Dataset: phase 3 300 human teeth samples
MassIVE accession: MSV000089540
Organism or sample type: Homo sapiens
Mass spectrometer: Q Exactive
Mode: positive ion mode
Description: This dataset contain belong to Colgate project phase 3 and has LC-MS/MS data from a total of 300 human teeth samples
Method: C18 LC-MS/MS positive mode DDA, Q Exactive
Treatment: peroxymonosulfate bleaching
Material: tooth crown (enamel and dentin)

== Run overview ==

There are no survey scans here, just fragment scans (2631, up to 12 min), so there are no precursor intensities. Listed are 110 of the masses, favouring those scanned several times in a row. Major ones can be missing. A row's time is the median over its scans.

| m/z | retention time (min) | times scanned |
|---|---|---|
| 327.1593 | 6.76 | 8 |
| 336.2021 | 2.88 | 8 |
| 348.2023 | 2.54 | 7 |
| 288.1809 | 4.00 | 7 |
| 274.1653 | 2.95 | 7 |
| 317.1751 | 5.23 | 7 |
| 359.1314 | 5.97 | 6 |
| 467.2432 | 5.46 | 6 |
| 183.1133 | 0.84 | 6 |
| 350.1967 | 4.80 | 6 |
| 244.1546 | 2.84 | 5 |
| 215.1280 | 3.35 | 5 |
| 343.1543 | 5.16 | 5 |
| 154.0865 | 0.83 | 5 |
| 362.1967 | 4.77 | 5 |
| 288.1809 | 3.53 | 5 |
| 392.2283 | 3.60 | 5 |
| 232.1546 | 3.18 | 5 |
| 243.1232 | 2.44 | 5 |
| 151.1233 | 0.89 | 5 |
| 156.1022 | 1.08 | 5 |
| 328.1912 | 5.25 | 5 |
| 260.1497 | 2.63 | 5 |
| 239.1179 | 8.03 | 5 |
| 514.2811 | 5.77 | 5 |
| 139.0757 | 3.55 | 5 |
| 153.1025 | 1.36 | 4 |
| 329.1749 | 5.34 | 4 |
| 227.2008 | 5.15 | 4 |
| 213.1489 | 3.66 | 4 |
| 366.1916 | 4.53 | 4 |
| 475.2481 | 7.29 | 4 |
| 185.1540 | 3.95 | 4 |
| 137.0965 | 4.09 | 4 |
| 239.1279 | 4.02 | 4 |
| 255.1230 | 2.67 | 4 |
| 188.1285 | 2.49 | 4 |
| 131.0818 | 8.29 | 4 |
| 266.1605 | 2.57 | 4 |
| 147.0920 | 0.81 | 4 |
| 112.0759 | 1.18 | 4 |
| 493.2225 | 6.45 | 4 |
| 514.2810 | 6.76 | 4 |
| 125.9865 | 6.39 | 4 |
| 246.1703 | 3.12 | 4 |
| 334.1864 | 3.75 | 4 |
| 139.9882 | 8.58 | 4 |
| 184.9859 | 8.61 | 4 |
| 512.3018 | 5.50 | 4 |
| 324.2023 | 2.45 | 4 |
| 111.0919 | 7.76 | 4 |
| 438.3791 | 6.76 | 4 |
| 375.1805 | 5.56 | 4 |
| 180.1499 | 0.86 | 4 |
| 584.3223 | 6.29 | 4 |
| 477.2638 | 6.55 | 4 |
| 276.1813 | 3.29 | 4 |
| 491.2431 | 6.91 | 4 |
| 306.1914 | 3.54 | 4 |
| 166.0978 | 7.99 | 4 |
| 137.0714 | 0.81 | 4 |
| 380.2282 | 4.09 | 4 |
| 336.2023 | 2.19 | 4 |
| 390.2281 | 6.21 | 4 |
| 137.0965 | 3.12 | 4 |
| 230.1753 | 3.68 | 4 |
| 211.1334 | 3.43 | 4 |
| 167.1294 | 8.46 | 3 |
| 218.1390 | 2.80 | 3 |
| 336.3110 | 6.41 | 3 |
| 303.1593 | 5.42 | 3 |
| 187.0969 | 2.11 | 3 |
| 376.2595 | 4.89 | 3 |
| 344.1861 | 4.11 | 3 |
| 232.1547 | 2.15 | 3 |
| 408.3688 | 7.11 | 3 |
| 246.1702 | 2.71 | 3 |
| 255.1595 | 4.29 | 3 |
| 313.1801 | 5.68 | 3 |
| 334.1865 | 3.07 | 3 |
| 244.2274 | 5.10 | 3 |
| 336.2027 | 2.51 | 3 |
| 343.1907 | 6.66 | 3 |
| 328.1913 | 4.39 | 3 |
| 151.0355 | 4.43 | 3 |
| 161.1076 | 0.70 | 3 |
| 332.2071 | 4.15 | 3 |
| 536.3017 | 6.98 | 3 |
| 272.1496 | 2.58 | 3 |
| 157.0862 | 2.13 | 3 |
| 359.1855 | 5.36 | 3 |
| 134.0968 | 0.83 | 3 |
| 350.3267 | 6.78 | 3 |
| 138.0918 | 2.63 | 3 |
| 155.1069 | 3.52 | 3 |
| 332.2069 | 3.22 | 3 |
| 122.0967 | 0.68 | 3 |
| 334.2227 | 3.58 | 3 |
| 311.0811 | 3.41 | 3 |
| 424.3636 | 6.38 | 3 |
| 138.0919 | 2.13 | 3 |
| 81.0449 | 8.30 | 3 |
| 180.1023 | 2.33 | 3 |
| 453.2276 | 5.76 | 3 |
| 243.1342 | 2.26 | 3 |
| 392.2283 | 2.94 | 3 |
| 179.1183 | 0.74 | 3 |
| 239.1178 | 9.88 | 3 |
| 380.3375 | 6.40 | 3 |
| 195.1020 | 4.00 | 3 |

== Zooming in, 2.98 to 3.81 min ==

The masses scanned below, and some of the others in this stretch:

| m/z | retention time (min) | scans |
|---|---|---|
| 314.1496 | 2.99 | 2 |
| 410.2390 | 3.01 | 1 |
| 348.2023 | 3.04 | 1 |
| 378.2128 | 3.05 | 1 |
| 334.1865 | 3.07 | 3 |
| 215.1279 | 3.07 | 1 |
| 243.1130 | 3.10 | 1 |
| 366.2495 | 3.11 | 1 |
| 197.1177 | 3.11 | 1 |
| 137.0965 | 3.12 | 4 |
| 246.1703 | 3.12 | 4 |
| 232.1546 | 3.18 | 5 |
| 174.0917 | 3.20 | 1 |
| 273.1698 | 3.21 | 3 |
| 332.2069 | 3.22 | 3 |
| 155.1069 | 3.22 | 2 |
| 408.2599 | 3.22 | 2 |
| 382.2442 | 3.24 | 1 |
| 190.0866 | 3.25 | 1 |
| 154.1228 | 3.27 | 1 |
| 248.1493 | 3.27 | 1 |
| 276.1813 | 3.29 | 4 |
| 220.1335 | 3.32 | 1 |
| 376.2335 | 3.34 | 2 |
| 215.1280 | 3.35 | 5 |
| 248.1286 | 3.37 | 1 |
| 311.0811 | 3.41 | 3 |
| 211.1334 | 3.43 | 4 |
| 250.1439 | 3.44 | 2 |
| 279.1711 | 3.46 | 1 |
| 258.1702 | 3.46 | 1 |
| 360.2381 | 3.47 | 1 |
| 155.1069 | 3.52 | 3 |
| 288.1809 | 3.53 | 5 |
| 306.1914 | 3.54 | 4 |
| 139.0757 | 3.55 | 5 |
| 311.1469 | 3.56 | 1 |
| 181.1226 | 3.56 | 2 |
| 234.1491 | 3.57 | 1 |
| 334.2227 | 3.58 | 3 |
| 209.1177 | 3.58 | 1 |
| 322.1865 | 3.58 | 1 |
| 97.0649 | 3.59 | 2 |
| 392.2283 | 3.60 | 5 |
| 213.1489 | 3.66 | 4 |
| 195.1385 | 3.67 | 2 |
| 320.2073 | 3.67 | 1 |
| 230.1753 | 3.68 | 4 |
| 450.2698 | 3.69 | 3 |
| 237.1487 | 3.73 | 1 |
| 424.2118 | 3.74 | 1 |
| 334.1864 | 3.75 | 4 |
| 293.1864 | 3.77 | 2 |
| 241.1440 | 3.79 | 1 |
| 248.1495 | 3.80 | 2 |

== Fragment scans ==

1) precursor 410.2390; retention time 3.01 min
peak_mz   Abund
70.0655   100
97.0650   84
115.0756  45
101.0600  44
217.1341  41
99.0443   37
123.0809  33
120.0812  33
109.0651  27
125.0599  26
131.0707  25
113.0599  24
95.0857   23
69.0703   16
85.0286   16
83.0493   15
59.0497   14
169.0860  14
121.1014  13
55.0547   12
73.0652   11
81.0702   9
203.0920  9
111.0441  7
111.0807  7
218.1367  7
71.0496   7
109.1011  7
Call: The ion is C18H36NO9+. Confidence 0.91.
Annotated peaks: 55.0547: C4H7+; 59.0497: C3H7O+; 69.0703: C5H9+; 71.0496: C4H7O+; 73.0652: C4H9O+; 81.0702: C6H9+; 83.0493: C5H7O+; 85.0286: C4H5O2+; 95.0857: C7H11+; 97.0650: C6H9O+; 99.0443: C5H7O2+; 101.0600: C5H9O2+; 109.0651: C7H9O+; 109.1011: C8H13+; 111.0441: C6H7O2+; 111.0807: C7H11O+; 113.0599: C6H9O2+; 115.0756: C6H11O2+; 121.1014: C9H13+; 125.0599: C7H9O2+; 131.0707: C6H11O3+; 169.0860: C9H13O3+; 203.0920: C9H15O5+

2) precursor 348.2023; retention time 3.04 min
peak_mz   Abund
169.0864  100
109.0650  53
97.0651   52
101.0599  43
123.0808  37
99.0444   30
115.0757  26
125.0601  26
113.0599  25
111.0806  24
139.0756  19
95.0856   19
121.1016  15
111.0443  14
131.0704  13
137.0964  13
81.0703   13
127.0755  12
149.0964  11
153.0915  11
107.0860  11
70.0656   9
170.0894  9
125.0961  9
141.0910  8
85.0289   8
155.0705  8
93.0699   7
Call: The ion is C16H30NO7+. Confidence 0.98.
Annotated peaks: 81.0703: C6H9+; 85.0289: C4H5O2+; 93.0699: C7H9+; 95.0856: C7H11+; 97.0651: C6H9O+; 99.0444: C5H7O2+; 101.0599: C5H9O2+; 107.0860: C8H11+; 109.0650: C7H9O+; 111.0443: C6H7O2+; 111.0806: C7H11O+; 113.0599: C6H9O2+; 115.0757: C6H11O2+; 121.1016: C9H13+; 125.0601: C7H9O2+; 125.0961: C8H13O+; 127.0755: C7H11O2+; 131.0704: C6H11O3+; 137.0964: C9H13O+; 139.0756: C8H11O2+; 141.0910: C8H13O2+; 149.0964: C10H13O+; 153.0915: C9H13O2+; 155.0705: C8H11O3+; 169.0864: C9H13O3+

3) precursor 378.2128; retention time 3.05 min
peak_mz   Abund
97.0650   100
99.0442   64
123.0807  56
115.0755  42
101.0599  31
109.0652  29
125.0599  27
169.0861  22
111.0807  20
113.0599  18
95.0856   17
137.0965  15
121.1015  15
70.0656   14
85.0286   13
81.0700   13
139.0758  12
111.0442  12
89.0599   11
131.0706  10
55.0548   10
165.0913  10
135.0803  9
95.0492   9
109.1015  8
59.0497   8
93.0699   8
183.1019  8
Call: Ion formula probably C17H32NO8+. Confidence 0.81.
Annotated peaks: 55.0548: C4H7+; 59.0497: C3H7O+; 70.0656: C4H8N+; 81.0700: C6H9+; 85.0286: C4H5O2+; 89.0599: C4H9O2+; 93.0699: C7H9+; 95.0492: C6H7O+; 95.0856: C7H11+; 97.0650: C6H9O+; 99.0442: C5H7O2+; 101.0599: C5H9O2+; 109.0652: C7H9O+; 109.1015: C8H13+; 111.0442: C6H7O2+; 111.0807: C7H11O+; 113.0599: C6H9O2+; 115.0755: C6H11O2+; 121.1015: C9H13+; 125.0599: C7H9O2+; 131.0706: C6H11O3+; 135.0803: C9H11O+; 137.0965: C9H13O+; 139.0758: C8H11O2+; 165.0913: C10H13O2+; 169.0861: C9H13O3+; 183.1019: C10H15O3+

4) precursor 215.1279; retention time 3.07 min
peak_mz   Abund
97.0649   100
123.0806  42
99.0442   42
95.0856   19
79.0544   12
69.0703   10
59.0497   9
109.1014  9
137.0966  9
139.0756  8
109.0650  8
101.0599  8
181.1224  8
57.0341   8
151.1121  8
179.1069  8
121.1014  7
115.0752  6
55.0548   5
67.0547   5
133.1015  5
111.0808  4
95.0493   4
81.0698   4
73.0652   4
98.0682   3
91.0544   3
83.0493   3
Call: The ion is C11H19O4+. Confidence 0.96.
Annotated peaks: 55.0548: C4H7+; 57.0341: C3H5O+; 59.0497: C3H7O+; 67.0547: C5H7+; 69.0703: C5H9+; 79.0544: C6H7+; 95.0493: C6H7O+; 95.0856: C7H11+; 97.0649: C6H9O+; 99.0442: C5H7O2+; 101.0599: C5H9O2+; 109.0650: C7H9O+; 109.1014: C8H13+; 111.0808: C7H11O+; 115.0752: C6H11O2+; 121.1014: C9H13+ (C2H6O4 lost); 133.1015: C10H13+; 137.0966: C9H13O+ (C2H6O3 lost); 139.0756: C8H11O2+ (C3H8O2 lost); 151.1121: C10H15O+ (CH2O2 + H2O lost); 179.1069: C11H15O2+ (2 H2O lost)

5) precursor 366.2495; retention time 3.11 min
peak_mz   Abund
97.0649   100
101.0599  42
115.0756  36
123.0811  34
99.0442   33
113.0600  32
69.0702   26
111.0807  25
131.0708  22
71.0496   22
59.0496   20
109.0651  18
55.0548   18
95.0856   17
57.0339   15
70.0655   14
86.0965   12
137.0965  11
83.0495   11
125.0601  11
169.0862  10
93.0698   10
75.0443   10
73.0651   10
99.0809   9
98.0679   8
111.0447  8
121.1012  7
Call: Ion C17H36NO7+, likely [M+NH4]+ of C17H32O7; structure open. Confidence 0.90.
Annotated peaks: 55.0548: C4H7+; 57.0339: C3H5O+; 59.0496: C3H7O+; 69.0702: C5H9+; 71.0496: C4H7O+; 73.0651: C4H9O+; 75.0443: C3H7O2+; 83.0495: C5H7O+; 93.0698: C7H9+; 95.0856: C7H11+; 97.0649: C6H9O+; 99.0442: C5H7O2+; 99.0809: C6H11O+; 101.0599: C5H9O2+; 109.0651: C7H9O+; 111.0447: C6H7O2+; 111.0807: C7H11O+; 113.0600: C6H9O2+; 115.0756: C6H11O2+; 121.1012: C9H13+; 125.0601: C7H9O2+; 131.0708: C6H11O3+; 137.0965: C9H13O+; 169.0862: C9H13O3+

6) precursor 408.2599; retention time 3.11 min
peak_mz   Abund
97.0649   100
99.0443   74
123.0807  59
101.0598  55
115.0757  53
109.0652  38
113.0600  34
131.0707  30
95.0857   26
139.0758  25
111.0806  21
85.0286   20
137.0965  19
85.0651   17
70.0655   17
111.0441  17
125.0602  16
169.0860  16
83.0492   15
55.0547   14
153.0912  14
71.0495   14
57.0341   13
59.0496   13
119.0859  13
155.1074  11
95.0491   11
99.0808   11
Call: Ion C19H38NO8+, likely [M+NH4]+ of C19H34O8; structure open. Confidence 0.95.
Annotated peaks: 55.0547: C4H7+; 57.0341: C3H5O+; 59.0496: C3H7O+; 71.0495: C4H7O+; 83.0492: C5H7O+; 85.0286: C4H5O2+; 85.0651: C5H9O+; 95.0491: C6H7O+; 95.0857: C7H11+; 97.0649: C6H9O+; 99.0443: C5H7O2+; 99.0808: C6H11O+; 101.0598: C5H9O2+; 109.0652: C7H9O+; 111.0441: C6H7O2+; 111.0806: C7H11O+; 113.0600: C6H9O2+; 115.0757: C6H11O2+; 119.0859: C9H11+; 125.0602: C7H9O2+; 131.0707: C6H11O3+; 137.0965: C9H13O+; 139.0758: C8H11O2+; 153.0912: C9H13O2+; 155.1074: C9H15O2+; 169.0860: C9H13O3+

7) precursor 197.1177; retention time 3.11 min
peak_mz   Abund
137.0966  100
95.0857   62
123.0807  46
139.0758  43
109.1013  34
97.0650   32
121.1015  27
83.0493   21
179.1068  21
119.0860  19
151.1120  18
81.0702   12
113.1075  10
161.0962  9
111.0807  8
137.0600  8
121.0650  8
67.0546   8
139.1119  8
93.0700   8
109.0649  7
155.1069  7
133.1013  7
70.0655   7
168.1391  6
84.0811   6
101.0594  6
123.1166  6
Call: The ion is C11H17O3+. Confidence 0.99.
Annotated peaks: 67.0546: C5H7+; 81.0702: C6H9+; 83.0493: C5H7O+; 93.0700: C7H9+; 95.0857: C7H11+; 97.0650: C6H9O+; 101.0594: C5H9O2+ (C6H8O lost); 109.0649: C7H9O+ (C4H8O2 lost); 109.1013: C8H13+ (C3H4O3 lost); 111.0807: C7H11O+ (C4H6O2 lost); 119.0860: C9H11+ (C2H6O3 lost); 121.0650: C8H9O+ (C3H8O2 lost); 121.1015: C9H13+ (C2H4O3 lost); 123.1166: C9H15+ (C2H2O3 lost); 133.1013: C10H13+ (CH2O2 + H2O lost); 137.0600: C8H9O2+ (C3H8O lost); 137.0966: C9H13O+ (C2H4O2 lost); 139.0758: C8H11O2+ (C3H6O lost); 139.1119: C9H15O+ (C2H2O2 lost); 151.1120: C10H15O+ (CH2O2 lost); 155.1069: C9H15O2+ (C2H2O lost); 161.0962: C11H13O+ (2 H2O lost); 179.1068: C11H15O2+ (H2O lost)

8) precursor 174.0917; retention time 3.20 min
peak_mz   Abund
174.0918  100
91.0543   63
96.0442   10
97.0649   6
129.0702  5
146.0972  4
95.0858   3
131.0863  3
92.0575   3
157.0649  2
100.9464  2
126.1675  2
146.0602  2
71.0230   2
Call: Ion C11H12NO+, likely [M+H]+ of C11H11NO; structure open. Confidence 0.91.
Annotated peaks: 91.0543: C7H7+ (C4H5NO lost); 96.0442: C5H6NO+ (C6H6 lost); 97.0649: C6H9O+ (C5H3N lost); 129.0702: C10H9+ (CH3NO lost); 131.0863: C10H11+ (HNCO lost); 146.0972: C10H12N+ (CO lost); 174.0918: C11H12NO+ (precursor)

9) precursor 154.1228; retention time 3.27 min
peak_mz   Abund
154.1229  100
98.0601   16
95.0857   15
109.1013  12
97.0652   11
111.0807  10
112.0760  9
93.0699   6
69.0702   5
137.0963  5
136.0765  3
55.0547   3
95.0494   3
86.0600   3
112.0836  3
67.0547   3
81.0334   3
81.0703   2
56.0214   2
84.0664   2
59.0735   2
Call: The ion is C9H16NO+. Confidence 1.00.
Annotated peaks: 55.0547: C4H7+ (C5H9NO lost); 67.0547: C5H7+ (C4H9NO lost); 69.0702: C5H9+ (C4H7NO lost); 81.0334: C5H5O+ (C4H11N lost); 81.0703: C6H9+ (C3H7NO lost); 86.0600: C4H8NO+ (C5H8 lost); 93.0699: C7H9+ (C2H7NO lost); 95.0494: C6H7O+ (C3H9N lost); 95.0857: C7H11+ (C2H5NO lost); 97.0652: C6H9O+ (C3H7N lost); 98.0601: C5H8NO+ (C4H8 lost); 109.1013: C8H13+ (CH3NO lost); 111.0807: C7H11O+ (C2H5N lost); 112.0760: C6H10NO+ (C3H6 lost); 137.0963: C9H13O+ (NH3 lost); 154.1229: C9H16NO+ (precursor)

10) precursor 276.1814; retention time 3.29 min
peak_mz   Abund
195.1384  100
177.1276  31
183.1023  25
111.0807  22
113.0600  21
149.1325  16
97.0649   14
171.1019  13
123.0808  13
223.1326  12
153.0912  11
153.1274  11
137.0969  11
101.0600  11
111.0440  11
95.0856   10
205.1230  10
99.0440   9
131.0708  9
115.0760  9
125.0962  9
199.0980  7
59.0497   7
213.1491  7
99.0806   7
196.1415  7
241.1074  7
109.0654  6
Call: Ion C13H26NO5+, likely [M+NH4]+ of C13H22O5; structure open. Confidence 0.98.
Annotated peaks: 59.0497: C3H7O+; 95.0856: C7H11+; 97.0649: C6H9O+; 99.0440: C5H7O2+; 99.0806: C6H11O+; 101.0600: C5H9O2+; 109.0654: C7H9O+; 111.0440: C6H7O2+; 111.0807: C7H11O+; 113.0600: C6H9O2+; 115.0760: C6H11O2+; 125.0962: C8H13O+; 131.0708: C6H11O3+; 137.0969: C9H13O+; 149.1325: C11H17+; 153.1274: C10H17O+; 171.1019: C9H15O3+; 177.1276: C12H17O+; 183.1023: C10H15O3+; 195.1384: C12H19O2+; 199.0980: C10H15O4+; 205.1230: C13H17O2+; 213.1491: C12H21O3+ (CH5NO2 lost); 223.1326: C13H19O3+ (2 H2O + NH3 lost)

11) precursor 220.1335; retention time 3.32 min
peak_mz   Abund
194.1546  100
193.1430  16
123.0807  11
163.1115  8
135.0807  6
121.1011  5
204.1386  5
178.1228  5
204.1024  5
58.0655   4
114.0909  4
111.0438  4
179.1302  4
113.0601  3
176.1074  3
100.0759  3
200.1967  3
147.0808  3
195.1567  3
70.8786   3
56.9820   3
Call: The ion is C13H18NO2+. This scan alone may not settle the call. Much of the strong signal is not assigned to this ion.

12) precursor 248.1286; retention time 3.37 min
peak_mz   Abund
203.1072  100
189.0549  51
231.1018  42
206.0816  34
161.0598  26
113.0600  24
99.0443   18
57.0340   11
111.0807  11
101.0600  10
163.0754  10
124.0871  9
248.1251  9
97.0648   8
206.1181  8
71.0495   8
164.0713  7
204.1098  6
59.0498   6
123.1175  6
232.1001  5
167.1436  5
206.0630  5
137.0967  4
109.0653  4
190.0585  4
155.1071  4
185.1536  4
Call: The ion is C14H18NO3+. Confidence 1.00.
Annotated peaks: 57.0340: C3H5O+; 59.0498: C3H7O+; 71.0495: C4H7O+; 97.0648: C6H9O+; 99.0443: C5H7O2+; 101.0600: C5H9O2+; 111.0807: C7H11O+; 113.0600: C6H9O2+; 123.1175: C9H15+; 137.0967: C9H13O+; 161.0598: C10H9O2+ (C4H9NO lost); 163.0754: C10H11O2+ (C4H7NO lost); 164.0713: C9H10NO2+ (C5H8O lost); 189.0549: C11H9O3+ (C3H9N lost); 203.1072: C13H15O2+ (CH3NO lost); 206.0816: C11H12NO3+ (C3H6 lost); 206.1181: C12H16NO2+ (C2H2O lost); 231.1018: C14H15O3+ (NH3 lost)

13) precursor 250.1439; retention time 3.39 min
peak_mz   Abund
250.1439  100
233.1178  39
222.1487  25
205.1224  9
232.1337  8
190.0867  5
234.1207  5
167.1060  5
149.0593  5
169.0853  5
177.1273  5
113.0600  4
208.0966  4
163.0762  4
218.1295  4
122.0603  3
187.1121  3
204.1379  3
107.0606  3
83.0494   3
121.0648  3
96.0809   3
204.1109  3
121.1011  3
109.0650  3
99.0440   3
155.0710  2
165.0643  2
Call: The ion is C14H20NO3+. Confidence 0.99.
Annotated peaks: 83.0494: C5H7O+; 96.0809: C6H10N+; 99.0440: C5H7O2+; 109.0650: C7H9O+; 113.0600: C6H9O2+; 121.0648: C8H9O+; 121.1011: C9H13+; 122.0603: C7H8NO+; 149.0593: C9H9O2+; 155.0710: C8H11O3+ (C6H9N lost); 163.0762: C10H11O2+ (C4H9NO lost); 177.1273: C12H17O+ (C2H3NO2 lost); 187.1121: C13H15O+ (CH5NO2 lost); 190.0867: C11H12NO2+ (C3H8O lost); 204.1379: C13H18NO+ (CH2O2 lost); 205.1224: C13H17O2+ (CH3NO lost); 208.0966: C11H14NO3+ (C3H6 lost); 222.1487: C13H20NO2+ (CO lost); 232.1337: C14H18NO2+ (H2O lost); 233.1178: C14H17O3+ (NH3 lost); 250.1439: C14H20NO3+ (precursor)

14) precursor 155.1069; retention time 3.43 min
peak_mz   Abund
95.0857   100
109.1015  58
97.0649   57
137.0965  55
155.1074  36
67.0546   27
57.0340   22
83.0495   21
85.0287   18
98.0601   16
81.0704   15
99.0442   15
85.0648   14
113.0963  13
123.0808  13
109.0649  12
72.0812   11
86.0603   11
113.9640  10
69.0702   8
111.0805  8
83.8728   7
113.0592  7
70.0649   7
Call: Ion C9H15O2+, likely [M+H]+ of C9H14O2; structure open. Confidence 0.96.
Annotated peaks: 57.0340: C3H5O+ (C6H10O lost); 67.0546: C5H7+ (C4H8O2 lost); 69.0702: C5H9+ (C4H6O2 lost); 81.0704: C6H9+ (C3H6O2 lost); 83.0495: C5H7O+ (C4H8O lost); 85.0287: C4H5O2+ (C5H10 lost); 85.0648: C5H9O+ (C4H6O lost); 95.0857: C7H11+ (C2H4O2 lost); 97.0649: C6H9O+ (C3H6O lost); 99.0442: C5H7O2+ (C4H8 lost); 109.0649: C7H9O+ (C2H6O lost); 109.1015: C8H13+ (CH2O2 lost); 111.0805: C7H11O+ (C2H4O lost); 113.0592: C6H9O2+ (C3H6 lost); 113.0963: C7H13O+ (C2H2O lost); 137.0965: C9H13O+ (H2O lost); 155.1074: C9H15O2+ (precursor)

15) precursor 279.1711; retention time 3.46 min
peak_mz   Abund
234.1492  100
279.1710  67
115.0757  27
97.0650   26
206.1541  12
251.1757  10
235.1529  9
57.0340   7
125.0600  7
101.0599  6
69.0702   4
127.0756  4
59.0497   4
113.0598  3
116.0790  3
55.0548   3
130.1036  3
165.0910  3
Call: Tentative formulas, best first: C15H23N2O3+ 0.59. Top candidate: [M+H]+ of C15H22N2O3. If C15H23N2O3+: peaks explained: 251.1757 C14H23N2O2+, 234.1492 C14H20NO2+, 206.1541 C13H20NO+, 125.0600 C7H9O2+, 115.0757 C6H11O2+, 101.0599 C5H9O2+, 97.0650 C6H9O+, 69.0702 C5H9+, 57.0340 C3H5O+. Mass differences fit CH3NO to 234.1492.

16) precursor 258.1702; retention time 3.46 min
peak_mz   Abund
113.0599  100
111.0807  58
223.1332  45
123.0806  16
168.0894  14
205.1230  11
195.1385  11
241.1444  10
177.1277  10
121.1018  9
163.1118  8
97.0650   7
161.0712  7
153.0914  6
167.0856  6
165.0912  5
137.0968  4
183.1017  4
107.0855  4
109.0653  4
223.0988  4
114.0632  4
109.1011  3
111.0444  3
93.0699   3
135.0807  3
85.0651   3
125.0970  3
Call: The ion is C13H24NO4+. Confidence 1.00.
Annotated peaks: 97.0650: C6H9O+; 111.0807: C7H11O+; 113.0599: C6H9O2+; 121.1018: C9H13+; 137.0968: C9H13O+; 153.0914: C9H13O2+; 163.1118: C11H15O+; 165.0912: C10H13O2+; 177.1277: C12H17O+; 183.1017: C10H15O3+ (C3H9NO lost); 195.1385: C12H19O2+ (CH5NO2 lost); 205.1230: C13H17O2+ (2 H2O + NH3 lost); 223.1332: C13H19O3+ (H2O + NH3 lost); 241.1444: C13H21O4+ (NH3 lost)

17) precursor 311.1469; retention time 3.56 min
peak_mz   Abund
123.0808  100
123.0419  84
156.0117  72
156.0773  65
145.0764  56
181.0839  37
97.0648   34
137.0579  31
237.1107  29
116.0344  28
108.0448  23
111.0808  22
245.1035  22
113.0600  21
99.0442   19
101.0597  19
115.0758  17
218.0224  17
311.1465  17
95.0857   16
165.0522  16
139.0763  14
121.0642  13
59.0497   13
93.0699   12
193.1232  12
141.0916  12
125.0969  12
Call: Ion formula probably C14H24NaO6+. Confidence 0.75.
Annotated peaks: 59.0497: C3H7O+; 93.0699: C7H9+; 95.0857: C7H11+; 97.0648: C6H9O+; 99.0442: C5H7O2+; 101.0597: C5H9O2+; 111.0808: C7H11O+; 113.0600: C6H9O2+; 115.0758: C6H11O2+; 121.0642: C8H9O+; 123.0419: C5H8NaO2+; 125.0969: C8H13O+; 137.0579: C6H10NaO2+; 139.0763: C8H11O2+; 141.0916: C8H13O2+; 165.0522: C7H10NaO3+; 181.0839: C8H14NaO3+; 193.1232: C12H17O2+; 237.1107: C11H18NaO4+ (C3H6O2 lost); 245.1035: C11H17O6+ (C3H7Na lost); 311.1465: C14H24NaO6+ (precursor)

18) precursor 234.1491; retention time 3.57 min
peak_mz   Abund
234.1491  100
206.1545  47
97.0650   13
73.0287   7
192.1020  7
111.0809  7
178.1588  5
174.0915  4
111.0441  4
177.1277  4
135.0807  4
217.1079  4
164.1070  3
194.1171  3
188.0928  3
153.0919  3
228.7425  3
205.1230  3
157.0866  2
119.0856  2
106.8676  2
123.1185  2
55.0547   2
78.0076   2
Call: The ion is C14H20NO2+. Confidence 0.91.
Annotated peaks: 55.0547: C4H7+; 73.0287: C3H5O2+; 97.0650: C6H9O+; 111.0441: C6H7O2+; 111.0809: C7H11O+; 119.0856: C9H11+; 135.0807: C9H11O+ (C5H9NO lost); 153.0919: C9H13O2+ (C5H7N lost); 164.1070: C10H14NO+ (C4H6O lost); 174.0915: C11H12NO+ (C3H8O lost); 177.1277: C12H17O+ (C2H3NO lost); 178.1588: C12H20N+ (C2O2 lost); 192.1020: C11H14NO2+ (C3H6 lost); 194.1171: C11H16NO2+ (C3H4 lost); 205.1230: C13H17O2+ (CH3N lost); 206.1545: C13H20NO+ (CO lost); 234.1491: C14H20NO2+ (precursor)

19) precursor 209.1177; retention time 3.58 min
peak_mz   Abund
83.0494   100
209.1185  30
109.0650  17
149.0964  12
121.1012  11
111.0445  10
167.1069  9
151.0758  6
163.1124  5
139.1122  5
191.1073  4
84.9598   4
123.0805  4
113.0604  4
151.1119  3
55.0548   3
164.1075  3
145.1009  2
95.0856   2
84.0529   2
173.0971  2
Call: The ion is C12H17O3+. Confidence 0.99.
Annotated peaks: 83.0494: C5H7O+; 109.0650: C7H9O+; 111.0445: C6H7O2+ (C6H10O lost); 121.1012: C9H13+ (C3H4O3 lost); 139.1122: C9H15O+ (C3H2O2 lost); 149.0964: C10H13O+ (C2H4O2 lost); 151.0758: C9H11O2+ (C3H6O lost); 163.1124: C11H15O+ (CH2O2 lost); 167.1069: C10H15O2+ (C2H2O lost); 209.1185: C12H17O3+ (precursor)

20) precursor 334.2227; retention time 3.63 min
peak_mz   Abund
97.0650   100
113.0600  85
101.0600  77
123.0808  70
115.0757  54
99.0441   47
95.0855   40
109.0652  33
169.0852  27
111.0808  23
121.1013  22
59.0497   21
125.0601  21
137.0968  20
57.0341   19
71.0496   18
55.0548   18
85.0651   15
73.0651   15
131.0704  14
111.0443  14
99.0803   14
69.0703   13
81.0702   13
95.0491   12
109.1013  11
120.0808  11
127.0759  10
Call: Ion C16H32NO6+, likely [M+NH4]+ of C16H28O6; structure open. Confidence 0.95.
Annotated peaks: 55.0548: C4H7+; 57.0341: C3H5O+; 59.0497: C3H7O+; 69.0703: C5H9+; 71.0496: C4H7O+; 73.0651: C4H9O+; 81.0702: C6H9+; 85.0651: C5H9O+; 95.0491: C6H7O+; 95.0855: C7H11+; 97.0650: C6H9O+; 99.0441: C5H7O2+; 99.0803: C6H11O+; 101.0600: C5H9O2+; 109.0652: C7H9O+; 109.1013: C8H13+; 111.0443: C6H7O2+; 111.0808: C7H11O+; 113.0600: C6H9O2+; 115.0757: C6H11O2+; 121.1013: C9H13+; 125.0601: C7H9O2+; 127.0759: C7H11O2+; 131.0704: C6H11O3+; 137.0968: C9H13O+

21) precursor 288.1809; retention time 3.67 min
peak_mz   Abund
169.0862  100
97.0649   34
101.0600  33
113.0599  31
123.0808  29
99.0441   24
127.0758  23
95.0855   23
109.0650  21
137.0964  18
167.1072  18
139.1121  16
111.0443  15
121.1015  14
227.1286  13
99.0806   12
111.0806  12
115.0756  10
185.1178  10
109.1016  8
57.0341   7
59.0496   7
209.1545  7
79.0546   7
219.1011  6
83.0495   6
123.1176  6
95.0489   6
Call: The ion is C14H26NO5+. Confidence 0.97.
Annotated peaks: 57.0341: C3H5O+; 59.0496: C3H7O+; 79.0546: C6H7+; 83.0495: C5H7O+; 95.0489: C6H7O+; 95.0855: C7H11+; 97.0649: C6H9O+; 99.0441: C5H7O2+; 99.0806: C6H11O+; 101.0600: C5H9O2+; 109.0650: C7H9O+; 109.1016: C8H13+; 111.0443: C6H7O2+; 111.0806: C7H11O+; 113.0599: C6H9O2+; 115.0756: C6H11O2+; 121.1015: C9H13+; 123.1176: C9H15+; 127.0758: C7H11O2+; 137.0964: C9H13O+; 139.1121: C9H15O+; 167.1072: C10H15O2+; 169.0862: C9H13O3+; 185.1178: C10H17O3+; 209.1545: C13H21O2+ (CH5NO3 lost); 227.1286: C12H19O4+ (C2H7NO lost)

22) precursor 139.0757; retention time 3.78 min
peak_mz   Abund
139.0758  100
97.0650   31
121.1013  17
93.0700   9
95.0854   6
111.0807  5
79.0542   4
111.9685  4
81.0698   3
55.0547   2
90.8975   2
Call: The ion is C8H11O2+. Confidence 1.00.
Annotated peaks: 55.0547: C4H7+ (C4H4O2 lost); 79.0542: C6H7+ (C2H4O2 lost); 81.0698: C6H9+ (C2H2O2 lost); 93.0700: C7H9+ (CH2O2 lost); 95.0854: C7H11+ (CO2 lost); 97.0650: C6H9O+ (C2H2O lost); 111.0807: C7H11O+ (CO lost); 139.0758: C8H11O2+ (precursor)
Ranked candidates for C8H10O2 [M+H]+: 2-Acetyl-3,5-dimethylfuran, CC(=O)c1oc(C)cc1C: 5%; 3-Acetyl-2,5-dimethylfuran, CC(=O)c1cc(C)oc1C: 5%; 1-(4,5-dimethylfuran-2-yl)ethanone, CC(=O)c1cc(C)c(C)o1: 4%; [(E)-hex-2-en-4-ynyl] acetate, CC#CC=CCOC(C)=O: 3%; something else: 83%

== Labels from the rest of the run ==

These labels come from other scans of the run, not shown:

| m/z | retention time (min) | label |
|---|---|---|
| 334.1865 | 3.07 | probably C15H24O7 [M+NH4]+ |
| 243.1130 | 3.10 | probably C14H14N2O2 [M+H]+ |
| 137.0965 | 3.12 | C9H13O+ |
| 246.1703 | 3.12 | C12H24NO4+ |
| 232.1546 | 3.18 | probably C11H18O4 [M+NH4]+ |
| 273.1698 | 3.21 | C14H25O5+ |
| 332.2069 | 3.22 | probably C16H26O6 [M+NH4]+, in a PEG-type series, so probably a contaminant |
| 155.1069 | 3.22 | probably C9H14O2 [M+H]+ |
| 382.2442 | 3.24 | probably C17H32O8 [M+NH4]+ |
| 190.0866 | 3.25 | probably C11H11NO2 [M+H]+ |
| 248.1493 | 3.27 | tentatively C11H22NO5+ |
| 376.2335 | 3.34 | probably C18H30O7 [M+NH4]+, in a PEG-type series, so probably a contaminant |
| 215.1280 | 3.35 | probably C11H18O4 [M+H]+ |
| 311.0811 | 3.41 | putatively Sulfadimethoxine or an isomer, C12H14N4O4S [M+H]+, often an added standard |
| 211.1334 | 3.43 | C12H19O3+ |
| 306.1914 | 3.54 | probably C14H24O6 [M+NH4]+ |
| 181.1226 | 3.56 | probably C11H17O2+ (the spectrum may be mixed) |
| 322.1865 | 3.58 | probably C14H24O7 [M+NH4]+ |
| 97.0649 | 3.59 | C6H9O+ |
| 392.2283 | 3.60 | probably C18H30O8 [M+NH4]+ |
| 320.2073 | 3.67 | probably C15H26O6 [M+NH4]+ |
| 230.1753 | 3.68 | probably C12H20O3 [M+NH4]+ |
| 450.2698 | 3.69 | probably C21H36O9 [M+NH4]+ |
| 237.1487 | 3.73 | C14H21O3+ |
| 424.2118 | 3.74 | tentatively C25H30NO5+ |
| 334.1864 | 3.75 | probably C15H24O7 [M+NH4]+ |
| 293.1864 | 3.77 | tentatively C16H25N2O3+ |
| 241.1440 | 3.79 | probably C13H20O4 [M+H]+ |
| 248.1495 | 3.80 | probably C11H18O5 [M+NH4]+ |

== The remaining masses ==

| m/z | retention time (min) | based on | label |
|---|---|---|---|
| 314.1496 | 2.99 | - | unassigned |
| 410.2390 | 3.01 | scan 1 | C18H36NO9+ |
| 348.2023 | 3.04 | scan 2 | C16H30NO7+ |
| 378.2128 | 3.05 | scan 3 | tentatively C17H32NO8+ |
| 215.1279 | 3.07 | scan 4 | C11H19O4+ |
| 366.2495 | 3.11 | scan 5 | probably C17H32O7 [M+NH4]+ |
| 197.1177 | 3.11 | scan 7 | C11H17O3+ |
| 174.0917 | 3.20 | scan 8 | probably C11H11NO [M+H]+ |
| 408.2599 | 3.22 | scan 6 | probably C19H34O8 [M+NH4]+ |
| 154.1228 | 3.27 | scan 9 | C9H16NO+ |
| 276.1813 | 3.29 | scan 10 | probably C13H22O5 [M+NH4]+ |
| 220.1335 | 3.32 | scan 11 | probably C13H18NO2+ (the spectrum may be mixed) |
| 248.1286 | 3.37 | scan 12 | C14H18NO3+ |
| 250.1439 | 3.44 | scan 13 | C14H20NO3+ |
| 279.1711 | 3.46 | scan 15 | unassigned |
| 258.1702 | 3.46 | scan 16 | C13H24NO4+ |
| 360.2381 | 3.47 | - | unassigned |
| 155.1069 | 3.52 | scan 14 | probably C9H14O2 [M+H]+ |
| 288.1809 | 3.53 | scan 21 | C14H26NO5+, in a PEG-type series, so probably a contaminant |
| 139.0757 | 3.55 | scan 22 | C8H11O2+ |
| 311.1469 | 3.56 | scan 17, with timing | probably [M+Na]+ of the molecule that gives 306.1914 (C14H24O6) |
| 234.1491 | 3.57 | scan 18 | C14H20NO2+ |
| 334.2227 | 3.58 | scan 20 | probably C16H28O6 [M+NH4]+ |
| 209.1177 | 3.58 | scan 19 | C12H17O3+ |
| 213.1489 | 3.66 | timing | probably [M+H]+ of the molecule that gives 230.1753 (C12H20O3) |
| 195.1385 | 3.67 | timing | probably [M+H-H2O]+ of the molecule that gives 230.1753 (C12H20O3) |

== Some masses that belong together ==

- At 3.54 min, 2 masses probably come from one molecule, C14H24O6: 306.1914 [M+NH4]+ and 311.1469 [M+Na]+.
- At 3.68 min, 3 masses probably come from one molecule, C12H20O3: 230.1753 [M+NH4]+, 213.1489 [M+H]+ and 195.1385 [M+H-H2O]+.